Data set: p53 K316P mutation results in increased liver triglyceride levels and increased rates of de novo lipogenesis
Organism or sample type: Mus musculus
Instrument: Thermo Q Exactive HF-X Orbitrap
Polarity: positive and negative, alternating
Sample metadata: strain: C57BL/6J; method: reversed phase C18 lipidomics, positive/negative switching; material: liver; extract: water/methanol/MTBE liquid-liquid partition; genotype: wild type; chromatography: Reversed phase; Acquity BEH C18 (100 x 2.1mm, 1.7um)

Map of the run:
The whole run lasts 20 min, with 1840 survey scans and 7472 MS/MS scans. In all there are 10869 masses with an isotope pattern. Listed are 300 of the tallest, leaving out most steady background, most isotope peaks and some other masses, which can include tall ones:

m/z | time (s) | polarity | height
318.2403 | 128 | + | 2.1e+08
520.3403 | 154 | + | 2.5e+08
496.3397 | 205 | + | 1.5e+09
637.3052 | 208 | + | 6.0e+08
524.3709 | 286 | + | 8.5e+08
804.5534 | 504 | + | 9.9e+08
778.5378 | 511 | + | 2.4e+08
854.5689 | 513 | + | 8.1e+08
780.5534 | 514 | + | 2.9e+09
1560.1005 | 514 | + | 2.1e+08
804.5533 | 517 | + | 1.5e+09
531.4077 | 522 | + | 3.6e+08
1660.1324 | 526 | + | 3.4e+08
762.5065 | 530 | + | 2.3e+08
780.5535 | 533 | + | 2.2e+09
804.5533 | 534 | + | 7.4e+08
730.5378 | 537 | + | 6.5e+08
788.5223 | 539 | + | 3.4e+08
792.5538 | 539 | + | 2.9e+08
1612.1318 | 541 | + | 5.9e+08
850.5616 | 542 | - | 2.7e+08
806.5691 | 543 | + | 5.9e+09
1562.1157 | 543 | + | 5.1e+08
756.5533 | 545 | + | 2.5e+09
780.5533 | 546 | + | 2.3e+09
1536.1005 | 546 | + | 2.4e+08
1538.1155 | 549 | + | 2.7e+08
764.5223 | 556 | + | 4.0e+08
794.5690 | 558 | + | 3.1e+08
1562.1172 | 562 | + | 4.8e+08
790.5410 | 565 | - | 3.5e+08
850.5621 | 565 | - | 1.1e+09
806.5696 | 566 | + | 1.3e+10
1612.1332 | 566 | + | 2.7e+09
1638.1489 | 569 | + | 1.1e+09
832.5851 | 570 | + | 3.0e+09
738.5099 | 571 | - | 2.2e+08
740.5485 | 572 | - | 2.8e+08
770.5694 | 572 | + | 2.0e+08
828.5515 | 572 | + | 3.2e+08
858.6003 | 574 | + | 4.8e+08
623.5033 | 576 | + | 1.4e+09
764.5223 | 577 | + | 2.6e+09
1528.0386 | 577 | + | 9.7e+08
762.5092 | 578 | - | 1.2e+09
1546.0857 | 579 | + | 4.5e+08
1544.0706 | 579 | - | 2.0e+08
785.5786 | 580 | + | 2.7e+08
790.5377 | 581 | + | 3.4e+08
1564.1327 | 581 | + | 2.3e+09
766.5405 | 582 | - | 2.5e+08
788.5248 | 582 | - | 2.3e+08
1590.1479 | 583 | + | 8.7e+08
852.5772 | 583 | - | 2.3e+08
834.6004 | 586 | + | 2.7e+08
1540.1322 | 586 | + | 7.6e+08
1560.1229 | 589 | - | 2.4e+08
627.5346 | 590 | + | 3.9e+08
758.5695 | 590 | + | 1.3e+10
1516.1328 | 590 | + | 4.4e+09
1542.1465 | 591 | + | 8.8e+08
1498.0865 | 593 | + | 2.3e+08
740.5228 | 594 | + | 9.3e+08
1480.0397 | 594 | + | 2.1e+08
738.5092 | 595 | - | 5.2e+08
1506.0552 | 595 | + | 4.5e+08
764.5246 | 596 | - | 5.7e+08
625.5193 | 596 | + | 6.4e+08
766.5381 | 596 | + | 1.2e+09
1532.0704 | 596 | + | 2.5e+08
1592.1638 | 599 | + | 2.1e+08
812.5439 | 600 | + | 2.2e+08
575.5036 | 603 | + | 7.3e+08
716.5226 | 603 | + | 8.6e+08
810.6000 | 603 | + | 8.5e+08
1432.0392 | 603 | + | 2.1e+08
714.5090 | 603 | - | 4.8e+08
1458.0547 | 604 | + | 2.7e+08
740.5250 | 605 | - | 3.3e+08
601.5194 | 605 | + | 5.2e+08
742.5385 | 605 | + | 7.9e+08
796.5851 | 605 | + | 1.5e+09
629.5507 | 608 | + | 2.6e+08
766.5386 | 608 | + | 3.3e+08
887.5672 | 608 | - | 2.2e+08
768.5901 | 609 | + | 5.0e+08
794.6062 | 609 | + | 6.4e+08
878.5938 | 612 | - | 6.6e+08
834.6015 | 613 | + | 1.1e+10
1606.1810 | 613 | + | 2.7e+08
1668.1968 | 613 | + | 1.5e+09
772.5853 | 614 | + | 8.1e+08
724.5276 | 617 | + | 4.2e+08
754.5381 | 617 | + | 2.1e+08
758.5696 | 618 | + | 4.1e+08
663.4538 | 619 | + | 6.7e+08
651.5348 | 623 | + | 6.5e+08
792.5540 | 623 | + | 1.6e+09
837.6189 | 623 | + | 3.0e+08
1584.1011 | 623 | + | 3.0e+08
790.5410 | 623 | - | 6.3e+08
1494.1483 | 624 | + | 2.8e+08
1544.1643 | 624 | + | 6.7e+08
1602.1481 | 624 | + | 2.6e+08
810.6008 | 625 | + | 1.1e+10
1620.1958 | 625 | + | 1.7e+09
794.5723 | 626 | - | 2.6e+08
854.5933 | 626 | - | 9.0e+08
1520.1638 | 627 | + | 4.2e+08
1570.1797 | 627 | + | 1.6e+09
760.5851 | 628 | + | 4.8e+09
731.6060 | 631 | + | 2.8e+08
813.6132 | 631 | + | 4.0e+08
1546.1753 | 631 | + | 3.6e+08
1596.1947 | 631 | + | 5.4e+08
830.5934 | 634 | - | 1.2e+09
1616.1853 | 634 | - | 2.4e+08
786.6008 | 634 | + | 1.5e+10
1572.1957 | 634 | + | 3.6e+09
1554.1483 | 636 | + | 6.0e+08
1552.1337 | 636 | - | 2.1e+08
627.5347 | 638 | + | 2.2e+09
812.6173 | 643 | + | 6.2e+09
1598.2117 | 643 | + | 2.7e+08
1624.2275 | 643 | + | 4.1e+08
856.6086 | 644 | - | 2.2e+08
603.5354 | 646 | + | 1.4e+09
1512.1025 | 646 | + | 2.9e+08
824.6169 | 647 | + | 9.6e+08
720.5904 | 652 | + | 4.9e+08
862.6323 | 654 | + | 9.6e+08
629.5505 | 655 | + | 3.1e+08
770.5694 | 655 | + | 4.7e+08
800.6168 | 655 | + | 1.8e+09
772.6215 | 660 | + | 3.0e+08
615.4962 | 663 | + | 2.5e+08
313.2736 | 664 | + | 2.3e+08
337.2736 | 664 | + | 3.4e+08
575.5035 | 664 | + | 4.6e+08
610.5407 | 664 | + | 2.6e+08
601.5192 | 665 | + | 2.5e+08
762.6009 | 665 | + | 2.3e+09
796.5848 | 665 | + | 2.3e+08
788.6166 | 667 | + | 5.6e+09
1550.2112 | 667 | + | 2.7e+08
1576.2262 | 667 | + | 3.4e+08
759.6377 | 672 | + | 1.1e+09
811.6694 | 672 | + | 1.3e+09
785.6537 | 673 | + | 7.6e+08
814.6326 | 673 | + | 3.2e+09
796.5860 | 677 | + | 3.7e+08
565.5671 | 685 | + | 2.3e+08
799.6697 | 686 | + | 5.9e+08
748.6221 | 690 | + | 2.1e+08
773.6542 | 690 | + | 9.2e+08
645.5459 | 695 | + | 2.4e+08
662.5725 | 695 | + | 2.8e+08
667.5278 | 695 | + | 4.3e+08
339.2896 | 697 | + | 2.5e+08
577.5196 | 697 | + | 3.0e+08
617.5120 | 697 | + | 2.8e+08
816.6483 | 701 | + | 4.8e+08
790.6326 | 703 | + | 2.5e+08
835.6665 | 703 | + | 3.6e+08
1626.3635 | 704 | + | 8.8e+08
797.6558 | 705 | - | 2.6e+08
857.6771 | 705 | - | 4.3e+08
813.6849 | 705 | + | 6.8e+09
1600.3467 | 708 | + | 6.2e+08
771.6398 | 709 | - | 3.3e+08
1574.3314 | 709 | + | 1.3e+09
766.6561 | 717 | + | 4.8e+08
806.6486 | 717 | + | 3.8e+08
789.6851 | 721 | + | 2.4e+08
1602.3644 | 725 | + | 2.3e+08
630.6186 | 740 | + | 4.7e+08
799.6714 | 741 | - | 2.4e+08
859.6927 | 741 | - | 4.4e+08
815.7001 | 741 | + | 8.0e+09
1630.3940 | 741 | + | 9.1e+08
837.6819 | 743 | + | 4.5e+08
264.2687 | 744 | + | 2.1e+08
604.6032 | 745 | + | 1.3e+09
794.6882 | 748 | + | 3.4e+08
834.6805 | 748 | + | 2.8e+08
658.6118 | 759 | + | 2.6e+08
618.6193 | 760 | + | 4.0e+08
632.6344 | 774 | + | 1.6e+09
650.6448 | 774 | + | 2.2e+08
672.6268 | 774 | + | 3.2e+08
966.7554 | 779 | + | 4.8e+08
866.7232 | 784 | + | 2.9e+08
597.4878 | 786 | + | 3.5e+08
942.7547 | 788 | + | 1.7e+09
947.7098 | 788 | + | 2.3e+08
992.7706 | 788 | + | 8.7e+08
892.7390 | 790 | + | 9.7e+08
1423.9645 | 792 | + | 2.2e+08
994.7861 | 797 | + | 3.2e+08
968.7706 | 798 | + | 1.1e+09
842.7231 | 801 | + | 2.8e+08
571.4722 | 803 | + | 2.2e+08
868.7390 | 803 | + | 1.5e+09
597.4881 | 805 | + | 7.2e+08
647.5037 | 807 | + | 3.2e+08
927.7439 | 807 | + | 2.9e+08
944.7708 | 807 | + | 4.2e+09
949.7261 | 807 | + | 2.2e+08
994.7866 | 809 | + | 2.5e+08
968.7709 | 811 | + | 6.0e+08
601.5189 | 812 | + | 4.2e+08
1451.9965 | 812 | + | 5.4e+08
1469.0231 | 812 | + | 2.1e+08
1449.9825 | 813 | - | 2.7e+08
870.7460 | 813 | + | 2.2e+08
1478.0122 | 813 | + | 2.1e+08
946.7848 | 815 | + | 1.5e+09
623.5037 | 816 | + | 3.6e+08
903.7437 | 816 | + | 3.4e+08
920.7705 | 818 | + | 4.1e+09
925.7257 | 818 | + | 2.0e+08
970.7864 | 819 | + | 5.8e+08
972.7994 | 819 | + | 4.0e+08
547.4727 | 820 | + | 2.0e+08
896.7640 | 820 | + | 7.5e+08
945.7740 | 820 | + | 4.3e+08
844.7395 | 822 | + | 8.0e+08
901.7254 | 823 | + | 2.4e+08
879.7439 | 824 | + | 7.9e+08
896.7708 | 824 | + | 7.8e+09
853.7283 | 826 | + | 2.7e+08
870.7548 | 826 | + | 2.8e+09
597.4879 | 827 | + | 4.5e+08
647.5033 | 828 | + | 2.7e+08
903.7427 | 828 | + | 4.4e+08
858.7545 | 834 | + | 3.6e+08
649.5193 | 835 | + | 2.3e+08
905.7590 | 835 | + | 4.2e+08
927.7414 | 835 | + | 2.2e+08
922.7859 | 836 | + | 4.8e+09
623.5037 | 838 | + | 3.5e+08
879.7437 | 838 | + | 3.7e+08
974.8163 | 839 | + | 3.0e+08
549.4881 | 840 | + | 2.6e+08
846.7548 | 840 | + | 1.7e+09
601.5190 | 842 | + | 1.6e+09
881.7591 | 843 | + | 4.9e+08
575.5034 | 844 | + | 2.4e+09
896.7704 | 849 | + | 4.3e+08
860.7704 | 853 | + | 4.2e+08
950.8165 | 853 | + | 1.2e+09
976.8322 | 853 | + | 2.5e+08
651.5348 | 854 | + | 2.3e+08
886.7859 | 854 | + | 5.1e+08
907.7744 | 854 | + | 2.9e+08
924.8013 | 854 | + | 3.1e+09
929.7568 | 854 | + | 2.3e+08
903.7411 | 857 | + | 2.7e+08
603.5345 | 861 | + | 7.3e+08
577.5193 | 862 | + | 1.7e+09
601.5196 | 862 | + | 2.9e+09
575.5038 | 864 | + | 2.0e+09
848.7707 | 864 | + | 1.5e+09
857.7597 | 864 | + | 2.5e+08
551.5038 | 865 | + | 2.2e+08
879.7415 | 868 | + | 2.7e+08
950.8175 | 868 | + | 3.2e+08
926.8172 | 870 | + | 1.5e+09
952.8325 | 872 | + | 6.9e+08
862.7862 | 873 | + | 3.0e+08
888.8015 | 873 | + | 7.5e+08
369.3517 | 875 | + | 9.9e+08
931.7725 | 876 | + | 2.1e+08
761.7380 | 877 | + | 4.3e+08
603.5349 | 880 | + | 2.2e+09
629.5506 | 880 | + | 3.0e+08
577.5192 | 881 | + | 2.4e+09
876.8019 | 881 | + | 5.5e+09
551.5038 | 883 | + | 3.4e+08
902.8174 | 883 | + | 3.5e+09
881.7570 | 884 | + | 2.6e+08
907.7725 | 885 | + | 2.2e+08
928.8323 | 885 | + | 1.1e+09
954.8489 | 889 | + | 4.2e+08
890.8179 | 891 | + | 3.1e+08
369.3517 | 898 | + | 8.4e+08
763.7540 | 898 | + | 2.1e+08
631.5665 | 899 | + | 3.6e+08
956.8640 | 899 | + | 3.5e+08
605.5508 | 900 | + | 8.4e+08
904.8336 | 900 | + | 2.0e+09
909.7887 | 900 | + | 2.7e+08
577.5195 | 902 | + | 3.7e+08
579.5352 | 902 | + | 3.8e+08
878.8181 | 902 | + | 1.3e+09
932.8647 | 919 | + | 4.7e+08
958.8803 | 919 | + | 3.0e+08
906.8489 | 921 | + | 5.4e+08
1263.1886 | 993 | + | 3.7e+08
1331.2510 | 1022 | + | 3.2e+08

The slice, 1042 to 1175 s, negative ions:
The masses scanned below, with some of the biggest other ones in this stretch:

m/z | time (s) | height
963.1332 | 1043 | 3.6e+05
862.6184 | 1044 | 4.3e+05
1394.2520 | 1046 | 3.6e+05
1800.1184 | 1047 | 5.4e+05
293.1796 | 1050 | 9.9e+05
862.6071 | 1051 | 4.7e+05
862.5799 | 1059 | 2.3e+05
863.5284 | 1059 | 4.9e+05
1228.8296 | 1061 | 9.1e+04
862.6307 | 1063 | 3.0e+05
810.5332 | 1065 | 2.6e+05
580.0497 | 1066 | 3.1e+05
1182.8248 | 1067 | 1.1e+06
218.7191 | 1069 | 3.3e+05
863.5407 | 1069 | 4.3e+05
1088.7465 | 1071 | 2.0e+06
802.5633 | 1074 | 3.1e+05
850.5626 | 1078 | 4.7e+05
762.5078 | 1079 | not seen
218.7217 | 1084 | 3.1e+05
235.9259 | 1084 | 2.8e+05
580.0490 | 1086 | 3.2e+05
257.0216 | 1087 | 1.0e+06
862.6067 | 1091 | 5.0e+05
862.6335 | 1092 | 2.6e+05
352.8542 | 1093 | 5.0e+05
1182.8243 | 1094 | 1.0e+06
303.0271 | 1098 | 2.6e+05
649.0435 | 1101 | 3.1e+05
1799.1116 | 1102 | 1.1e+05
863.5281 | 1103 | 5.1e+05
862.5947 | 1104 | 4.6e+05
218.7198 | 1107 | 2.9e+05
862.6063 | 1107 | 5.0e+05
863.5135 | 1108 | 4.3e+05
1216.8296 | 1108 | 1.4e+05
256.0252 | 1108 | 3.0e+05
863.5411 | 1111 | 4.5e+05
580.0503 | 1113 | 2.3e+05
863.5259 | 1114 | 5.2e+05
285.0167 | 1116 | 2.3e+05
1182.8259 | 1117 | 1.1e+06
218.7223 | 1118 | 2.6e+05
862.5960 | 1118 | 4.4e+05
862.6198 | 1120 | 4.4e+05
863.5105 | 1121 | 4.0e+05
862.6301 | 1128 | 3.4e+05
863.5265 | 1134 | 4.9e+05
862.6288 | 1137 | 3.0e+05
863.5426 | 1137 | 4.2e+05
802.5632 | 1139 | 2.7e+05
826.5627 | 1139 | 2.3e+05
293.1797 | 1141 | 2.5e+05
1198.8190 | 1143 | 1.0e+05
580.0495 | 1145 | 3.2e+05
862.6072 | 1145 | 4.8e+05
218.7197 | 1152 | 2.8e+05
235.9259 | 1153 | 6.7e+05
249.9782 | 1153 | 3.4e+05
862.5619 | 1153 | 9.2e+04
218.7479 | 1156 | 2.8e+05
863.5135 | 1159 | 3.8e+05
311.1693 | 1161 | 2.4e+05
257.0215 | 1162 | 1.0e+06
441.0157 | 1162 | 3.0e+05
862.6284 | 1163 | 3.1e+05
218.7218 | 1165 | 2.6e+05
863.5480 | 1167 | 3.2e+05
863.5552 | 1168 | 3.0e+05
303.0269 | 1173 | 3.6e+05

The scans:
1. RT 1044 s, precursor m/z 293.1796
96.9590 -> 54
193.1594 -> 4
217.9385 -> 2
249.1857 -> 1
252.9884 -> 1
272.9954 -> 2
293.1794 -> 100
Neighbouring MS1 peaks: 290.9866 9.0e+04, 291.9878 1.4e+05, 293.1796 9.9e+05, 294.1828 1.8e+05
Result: Likely formula C14H30O4S ([M-H]-, ion C14H29O4S-).

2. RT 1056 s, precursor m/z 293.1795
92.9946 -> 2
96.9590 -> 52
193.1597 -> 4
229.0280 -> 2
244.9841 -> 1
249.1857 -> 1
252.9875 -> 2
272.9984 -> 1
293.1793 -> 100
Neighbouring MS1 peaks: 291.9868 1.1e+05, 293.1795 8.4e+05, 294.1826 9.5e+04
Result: Likely formula C14H30O4S ([M-H]-, ion C14H29O4S-).

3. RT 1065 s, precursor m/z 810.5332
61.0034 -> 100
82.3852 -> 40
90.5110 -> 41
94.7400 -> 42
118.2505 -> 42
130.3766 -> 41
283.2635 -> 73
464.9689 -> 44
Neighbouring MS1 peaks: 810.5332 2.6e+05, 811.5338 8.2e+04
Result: Best ion formula, uncertain: C44H77NO10P-. A better scan would help confirm this. Much of the strong signal is not assigned to this ion.

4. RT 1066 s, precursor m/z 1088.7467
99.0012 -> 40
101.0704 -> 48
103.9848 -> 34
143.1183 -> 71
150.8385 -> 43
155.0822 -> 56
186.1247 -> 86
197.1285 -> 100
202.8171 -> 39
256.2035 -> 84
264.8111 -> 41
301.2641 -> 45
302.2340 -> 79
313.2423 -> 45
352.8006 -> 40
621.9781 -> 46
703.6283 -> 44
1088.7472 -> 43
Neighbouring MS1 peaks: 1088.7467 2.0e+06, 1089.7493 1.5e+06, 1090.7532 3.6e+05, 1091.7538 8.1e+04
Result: Best ion formula, uncertain: C55H98N11O11-. A better scan would help confirm this. Estimated probability 0.69.
Structure candidates for C55H99N11O11 [M-H]-, most likely first:
CCC1NC(=O)CN(C)C(=O)C(C(C)C)N(C)C(=O)C(CC(C)C)N(C)C(=O)C(CC(C)C)N(C)C(=O)C(C)NC(=O)C(C)NC(=O)C(CC(C)C)N(C)C(=O)C(C(C)C)NC(=O)C(CC(C)C)N(C)C(=O)CN(C)C1=O (18%)
not listed (82%)

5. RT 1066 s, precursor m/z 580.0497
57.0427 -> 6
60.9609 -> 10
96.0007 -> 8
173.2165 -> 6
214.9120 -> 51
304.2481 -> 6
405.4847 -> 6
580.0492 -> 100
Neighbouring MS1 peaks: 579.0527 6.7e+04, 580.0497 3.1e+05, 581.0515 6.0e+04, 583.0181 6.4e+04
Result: Likely inorganic or metal-containing ion. A better scan would help confirm this. Estimated probability 0.78.

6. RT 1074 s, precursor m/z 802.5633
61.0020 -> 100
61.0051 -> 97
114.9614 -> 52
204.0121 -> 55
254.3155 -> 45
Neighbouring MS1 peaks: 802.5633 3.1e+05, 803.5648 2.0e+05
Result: The ion is C43H81NO10P-. A better scan would help confirm this. Much of the strong signal is not assigned to this ion.

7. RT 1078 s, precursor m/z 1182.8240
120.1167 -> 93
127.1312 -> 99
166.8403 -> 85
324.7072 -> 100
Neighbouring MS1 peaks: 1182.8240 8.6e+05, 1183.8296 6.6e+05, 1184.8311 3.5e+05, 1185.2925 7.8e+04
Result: Best ion formula, uncertain: C62H108N11O11-. This ion alone may not settle the call. Much of the strong signal is not assigned to this ion.

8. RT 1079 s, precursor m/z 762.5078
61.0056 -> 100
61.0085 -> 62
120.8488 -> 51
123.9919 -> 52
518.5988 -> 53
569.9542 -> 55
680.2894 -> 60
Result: Best ion formula, uncertain: C43H73NO8P-. Much of the strong signal is not assigned to this ion.

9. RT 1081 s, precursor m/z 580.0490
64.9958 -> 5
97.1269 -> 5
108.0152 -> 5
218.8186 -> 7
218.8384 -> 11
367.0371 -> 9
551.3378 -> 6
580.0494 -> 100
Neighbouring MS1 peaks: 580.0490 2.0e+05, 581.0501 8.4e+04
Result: Likely inorganic or metal-containing ion. A better scan would help confirm this. Estimated probability 0.78.

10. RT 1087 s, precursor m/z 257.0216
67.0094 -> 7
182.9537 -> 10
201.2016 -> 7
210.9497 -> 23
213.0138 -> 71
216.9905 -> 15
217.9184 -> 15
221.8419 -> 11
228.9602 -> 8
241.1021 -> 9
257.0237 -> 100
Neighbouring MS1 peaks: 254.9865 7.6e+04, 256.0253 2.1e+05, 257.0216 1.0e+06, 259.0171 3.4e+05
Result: Likely nickel adduct ion: NiC6H16N2O3Cl-. Estimated probability 0.73.

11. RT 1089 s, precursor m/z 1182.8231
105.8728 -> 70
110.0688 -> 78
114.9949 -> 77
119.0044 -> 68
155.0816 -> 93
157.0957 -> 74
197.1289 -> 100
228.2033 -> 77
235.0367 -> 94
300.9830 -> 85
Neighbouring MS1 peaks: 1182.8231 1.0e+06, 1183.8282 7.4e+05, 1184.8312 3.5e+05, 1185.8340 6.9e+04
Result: Best ion formula, uncertain: C62H108N11O11-. This ion alone may not settle the call. Estimated probability 0.58.

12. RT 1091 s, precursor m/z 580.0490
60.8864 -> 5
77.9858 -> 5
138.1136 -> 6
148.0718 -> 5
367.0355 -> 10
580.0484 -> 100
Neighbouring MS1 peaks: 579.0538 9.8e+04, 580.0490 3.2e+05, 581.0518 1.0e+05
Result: Likely inorganic or metal-containing ion. A better scan would help confirm this. Estimated probability 0.78.

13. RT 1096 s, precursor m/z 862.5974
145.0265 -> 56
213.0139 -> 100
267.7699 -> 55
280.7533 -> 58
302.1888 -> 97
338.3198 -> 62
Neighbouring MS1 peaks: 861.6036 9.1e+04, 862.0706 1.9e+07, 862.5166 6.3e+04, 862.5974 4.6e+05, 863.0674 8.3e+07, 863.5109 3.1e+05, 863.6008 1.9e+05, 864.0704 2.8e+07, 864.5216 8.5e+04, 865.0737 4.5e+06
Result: Best ion formula, uncertain: C49H85NO9P-. The spectrum may be mixed.

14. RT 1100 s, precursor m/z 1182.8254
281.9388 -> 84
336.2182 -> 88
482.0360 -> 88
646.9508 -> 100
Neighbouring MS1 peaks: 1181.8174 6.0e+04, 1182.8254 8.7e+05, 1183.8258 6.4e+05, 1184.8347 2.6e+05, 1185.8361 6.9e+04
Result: Best ion formula, uncertain: C62H108N11O11-. This ion alone may not settle the call. Much of the strong signal is not assigned to this ion.

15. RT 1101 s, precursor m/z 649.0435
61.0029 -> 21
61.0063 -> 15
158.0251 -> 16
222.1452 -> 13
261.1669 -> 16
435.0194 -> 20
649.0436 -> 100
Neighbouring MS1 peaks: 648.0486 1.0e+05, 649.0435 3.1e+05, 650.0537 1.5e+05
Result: Likely inorganic or metal-containing ion. A better scan would help confirm this. Estimated probability 0.78.

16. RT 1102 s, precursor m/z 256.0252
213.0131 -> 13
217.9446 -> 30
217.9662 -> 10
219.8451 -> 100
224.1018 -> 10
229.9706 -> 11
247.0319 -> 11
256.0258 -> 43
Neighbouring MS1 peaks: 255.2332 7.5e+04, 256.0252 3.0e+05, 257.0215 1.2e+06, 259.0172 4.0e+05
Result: Likely inorganic or metal-containing ion. Estimated probability 0.80.

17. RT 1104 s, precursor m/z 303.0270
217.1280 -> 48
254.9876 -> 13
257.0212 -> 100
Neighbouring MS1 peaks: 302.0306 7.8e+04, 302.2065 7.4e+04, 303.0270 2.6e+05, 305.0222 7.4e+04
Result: Likely inorganic or metal-containing ion. A better scan would help confirm this. Estimated probability 0.78.

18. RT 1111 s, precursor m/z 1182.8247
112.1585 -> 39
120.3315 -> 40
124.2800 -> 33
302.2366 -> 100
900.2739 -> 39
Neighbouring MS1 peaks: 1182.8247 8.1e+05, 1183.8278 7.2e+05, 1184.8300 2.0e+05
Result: Best ion formula, uncertain: C62H108N11O11-. This ion alone may not settle the call. Much of the strong signal is not assigned to this ion.

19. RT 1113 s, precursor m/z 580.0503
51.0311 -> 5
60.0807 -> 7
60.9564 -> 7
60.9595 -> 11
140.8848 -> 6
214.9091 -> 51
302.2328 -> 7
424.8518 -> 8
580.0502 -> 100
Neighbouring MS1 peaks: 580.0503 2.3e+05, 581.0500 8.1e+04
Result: Likely inorganic or metal-containing ion. Estimated probability 0.65.

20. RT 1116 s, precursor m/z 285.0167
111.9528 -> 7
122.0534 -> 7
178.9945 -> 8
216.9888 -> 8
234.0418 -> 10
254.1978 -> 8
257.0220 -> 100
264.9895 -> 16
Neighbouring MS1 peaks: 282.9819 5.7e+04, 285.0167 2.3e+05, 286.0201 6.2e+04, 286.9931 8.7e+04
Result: Precursor loses CO to 257.0220. Formula candidates: C11H10O7P-, score 0.76. The first would be C11H11O7P as [M-H]-. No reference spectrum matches.

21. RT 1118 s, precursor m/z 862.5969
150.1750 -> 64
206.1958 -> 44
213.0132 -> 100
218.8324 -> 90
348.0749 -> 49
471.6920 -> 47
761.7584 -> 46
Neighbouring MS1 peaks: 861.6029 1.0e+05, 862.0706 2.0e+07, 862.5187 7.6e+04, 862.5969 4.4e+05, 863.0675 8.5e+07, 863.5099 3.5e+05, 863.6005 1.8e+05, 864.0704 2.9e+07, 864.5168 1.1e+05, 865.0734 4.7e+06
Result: Best ion formula, uncertain: C49H85NO9P-. The spectrum may be mixed.

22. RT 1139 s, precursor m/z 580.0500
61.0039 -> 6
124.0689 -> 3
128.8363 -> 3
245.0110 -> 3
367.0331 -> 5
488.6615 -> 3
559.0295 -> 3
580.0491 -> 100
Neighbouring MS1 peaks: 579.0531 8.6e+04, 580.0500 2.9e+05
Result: Likely inorganic or metal-containing ion. A better scan would help confirm this. Estimated probability 0.78.

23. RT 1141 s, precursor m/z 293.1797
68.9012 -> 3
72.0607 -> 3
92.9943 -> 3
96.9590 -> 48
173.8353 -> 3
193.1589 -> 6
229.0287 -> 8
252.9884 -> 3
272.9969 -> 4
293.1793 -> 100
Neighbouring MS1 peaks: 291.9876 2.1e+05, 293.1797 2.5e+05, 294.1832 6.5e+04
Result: Likely formula C14H30O4S ([M-H]-, ion C14H29O4S-).

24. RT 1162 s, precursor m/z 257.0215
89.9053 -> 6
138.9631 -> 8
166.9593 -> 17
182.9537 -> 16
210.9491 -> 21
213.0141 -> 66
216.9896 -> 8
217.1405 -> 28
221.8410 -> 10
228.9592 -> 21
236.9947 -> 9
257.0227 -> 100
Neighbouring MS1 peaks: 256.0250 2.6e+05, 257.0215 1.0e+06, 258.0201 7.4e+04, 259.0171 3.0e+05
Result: Likely nickel adduct ion: NiC6H16N2O3Cl-. Estimated probability 0.73.

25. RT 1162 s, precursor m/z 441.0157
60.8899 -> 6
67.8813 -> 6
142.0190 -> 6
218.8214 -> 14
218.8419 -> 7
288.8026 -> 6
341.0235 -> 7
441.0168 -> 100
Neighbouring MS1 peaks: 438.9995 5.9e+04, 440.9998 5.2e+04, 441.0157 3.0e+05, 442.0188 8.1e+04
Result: Likely inorganic or metal-containing ion. Estimated probability 0.65.

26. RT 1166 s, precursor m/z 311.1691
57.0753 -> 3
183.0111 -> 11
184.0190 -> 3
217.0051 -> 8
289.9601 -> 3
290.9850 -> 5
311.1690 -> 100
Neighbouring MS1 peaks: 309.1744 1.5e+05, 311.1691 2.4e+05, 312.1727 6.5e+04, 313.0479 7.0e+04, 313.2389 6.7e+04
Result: Likely formula C17H28O3S ([M-H]-, ion C17H27O3S-).

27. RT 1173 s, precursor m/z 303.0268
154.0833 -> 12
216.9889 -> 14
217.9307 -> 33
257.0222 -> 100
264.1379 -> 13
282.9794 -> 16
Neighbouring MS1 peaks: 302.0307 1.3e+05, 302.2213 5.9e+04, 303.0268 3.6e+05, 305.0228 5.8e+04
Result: Likely inorganic or metal-containing ion. A better scan would help confirm this. Estimated probability 0.78.

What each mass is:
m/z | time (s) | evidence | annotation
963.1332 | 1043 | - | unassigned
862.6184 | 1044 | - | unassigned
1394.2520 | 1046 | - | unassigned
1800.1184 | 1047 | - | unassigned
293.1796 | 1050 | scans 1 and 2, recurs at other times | probably C14H30O4S [M-H]- (perhaps background, or a peak's tail)
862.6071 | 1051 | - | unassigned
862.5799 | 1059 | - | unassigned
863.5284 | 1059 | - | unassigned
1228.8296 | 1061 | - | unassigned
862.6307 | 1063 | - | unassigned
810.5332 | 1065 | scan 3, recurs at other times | tentatively C44H77NO10P- (the spectrum may be mixed) (perhaps background, or a peak's tail)
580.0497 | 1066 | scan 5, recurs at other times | probably an inorganic or metal-containing ion (perhaps background, or a peak's tail)
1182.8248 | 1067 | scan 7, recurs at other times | tentatively C62H108N11O11- (the spectrum may be mixed) (perhaps background, or a peak's tail)
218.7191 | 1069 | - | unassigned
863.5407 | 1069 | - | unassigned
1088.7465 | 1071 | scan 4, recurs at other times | tentatively C55H98N11O11- (perhaps background, or a peak's tail)
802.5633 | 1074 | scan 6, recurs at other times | probably C43H81NO10P- (the spectrum may be mixed) (perhaps background, or a peak's tail)
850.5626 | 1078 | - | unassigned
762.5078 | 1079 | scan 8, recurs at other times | tentatively C43H73NO8P- (the spectrum may be mixed) (not in the survey scan, so doubtful) (perhaps background, or a peak's tail)
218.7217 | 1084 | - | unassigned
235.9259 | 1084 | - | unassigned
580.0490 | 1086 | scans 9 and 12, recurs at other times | probably an inorganic or metal-containing ion (perhaps background, or a peak's tail)
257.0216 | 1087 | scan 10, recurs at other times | probably a nickel adduct ion (perhaps background, or a peak's tail)
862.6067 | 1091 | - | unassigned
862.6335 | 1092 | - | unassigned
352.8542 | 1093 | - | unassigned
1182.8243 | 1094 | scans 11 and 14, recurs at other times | tentatively C62H108N11O11- (perhaps background, or a peak's tail)
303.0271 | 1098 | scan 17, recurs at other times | probably an inorganic or metal-containing ion (perhaps background, or a peak's tail)
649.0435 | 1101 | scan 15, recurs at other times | probably an inorganic or metal-containing ion (perhaps background, or a peak's tail)
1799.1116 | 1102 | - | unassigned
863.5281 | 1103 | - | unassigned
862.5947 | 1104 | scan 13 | tentatively C49H85NO9P- (the spectrum may be mixed)
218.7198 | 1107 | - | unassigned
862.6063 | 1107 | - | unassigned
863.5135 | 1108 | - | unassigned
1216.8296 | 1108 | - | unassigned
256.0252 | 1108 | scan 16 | probably an inorganic or metal-containing ion
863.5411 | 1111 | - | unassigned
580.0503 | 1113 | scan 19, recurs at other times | probably an inorganic or metal-containing ion (perhaps background, or a peak's tail)
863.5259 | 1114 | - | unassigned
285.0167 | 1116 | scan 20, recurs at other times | unassigned (perhaps background, or a peak's tail)
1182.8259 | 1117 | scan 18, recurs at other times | tentatively C62H108N11O11- (the spectrum may be mixed) (perhaps background, or a peak's tail)
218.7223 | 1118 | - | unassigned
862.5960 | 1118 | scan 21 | tentatively C49H85NO9P- (the spectrum may be mixed)
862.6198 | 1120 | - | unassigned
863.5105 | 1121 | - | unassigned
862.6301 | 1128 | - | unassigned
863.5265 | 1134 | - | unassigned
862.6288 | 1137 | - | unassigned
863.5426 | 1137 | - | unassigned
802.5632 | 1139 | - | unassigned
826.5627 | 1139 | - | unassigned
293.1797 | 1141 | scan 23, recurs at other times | probably C14H30O4S [M-H]- (perhaps background, or a peak's tail)
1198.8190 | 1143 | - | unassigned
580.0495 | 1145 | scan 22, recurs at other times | probably an inorganic or metal-containing ion (perhaps background, or a peak's tail)
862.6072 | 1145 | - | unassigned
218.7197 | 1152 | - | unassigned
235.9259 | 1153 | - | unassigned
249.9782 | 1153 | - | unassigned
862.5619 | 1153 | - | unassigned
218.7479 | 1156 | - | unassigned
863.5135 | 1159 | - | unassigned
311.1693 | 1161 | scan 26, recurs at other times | probably C17H28O3S [M-H]- (perhaps background, or a peak's tail)
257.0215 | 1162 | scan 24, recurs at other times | probably a nickel adduct ion (perhaps background, or a peak's tail)
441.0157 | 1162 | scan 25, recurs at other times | probably an inorganic or metal-containing ion (perhaps background, or a peak's tail)
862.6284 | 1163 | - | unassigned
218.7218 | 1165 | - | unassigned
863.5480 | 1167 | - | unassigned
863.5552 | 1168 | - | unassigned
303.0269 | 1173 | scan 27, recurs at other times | probably an inorganic or metal-containing ion (perhaps background, or a peak's tail)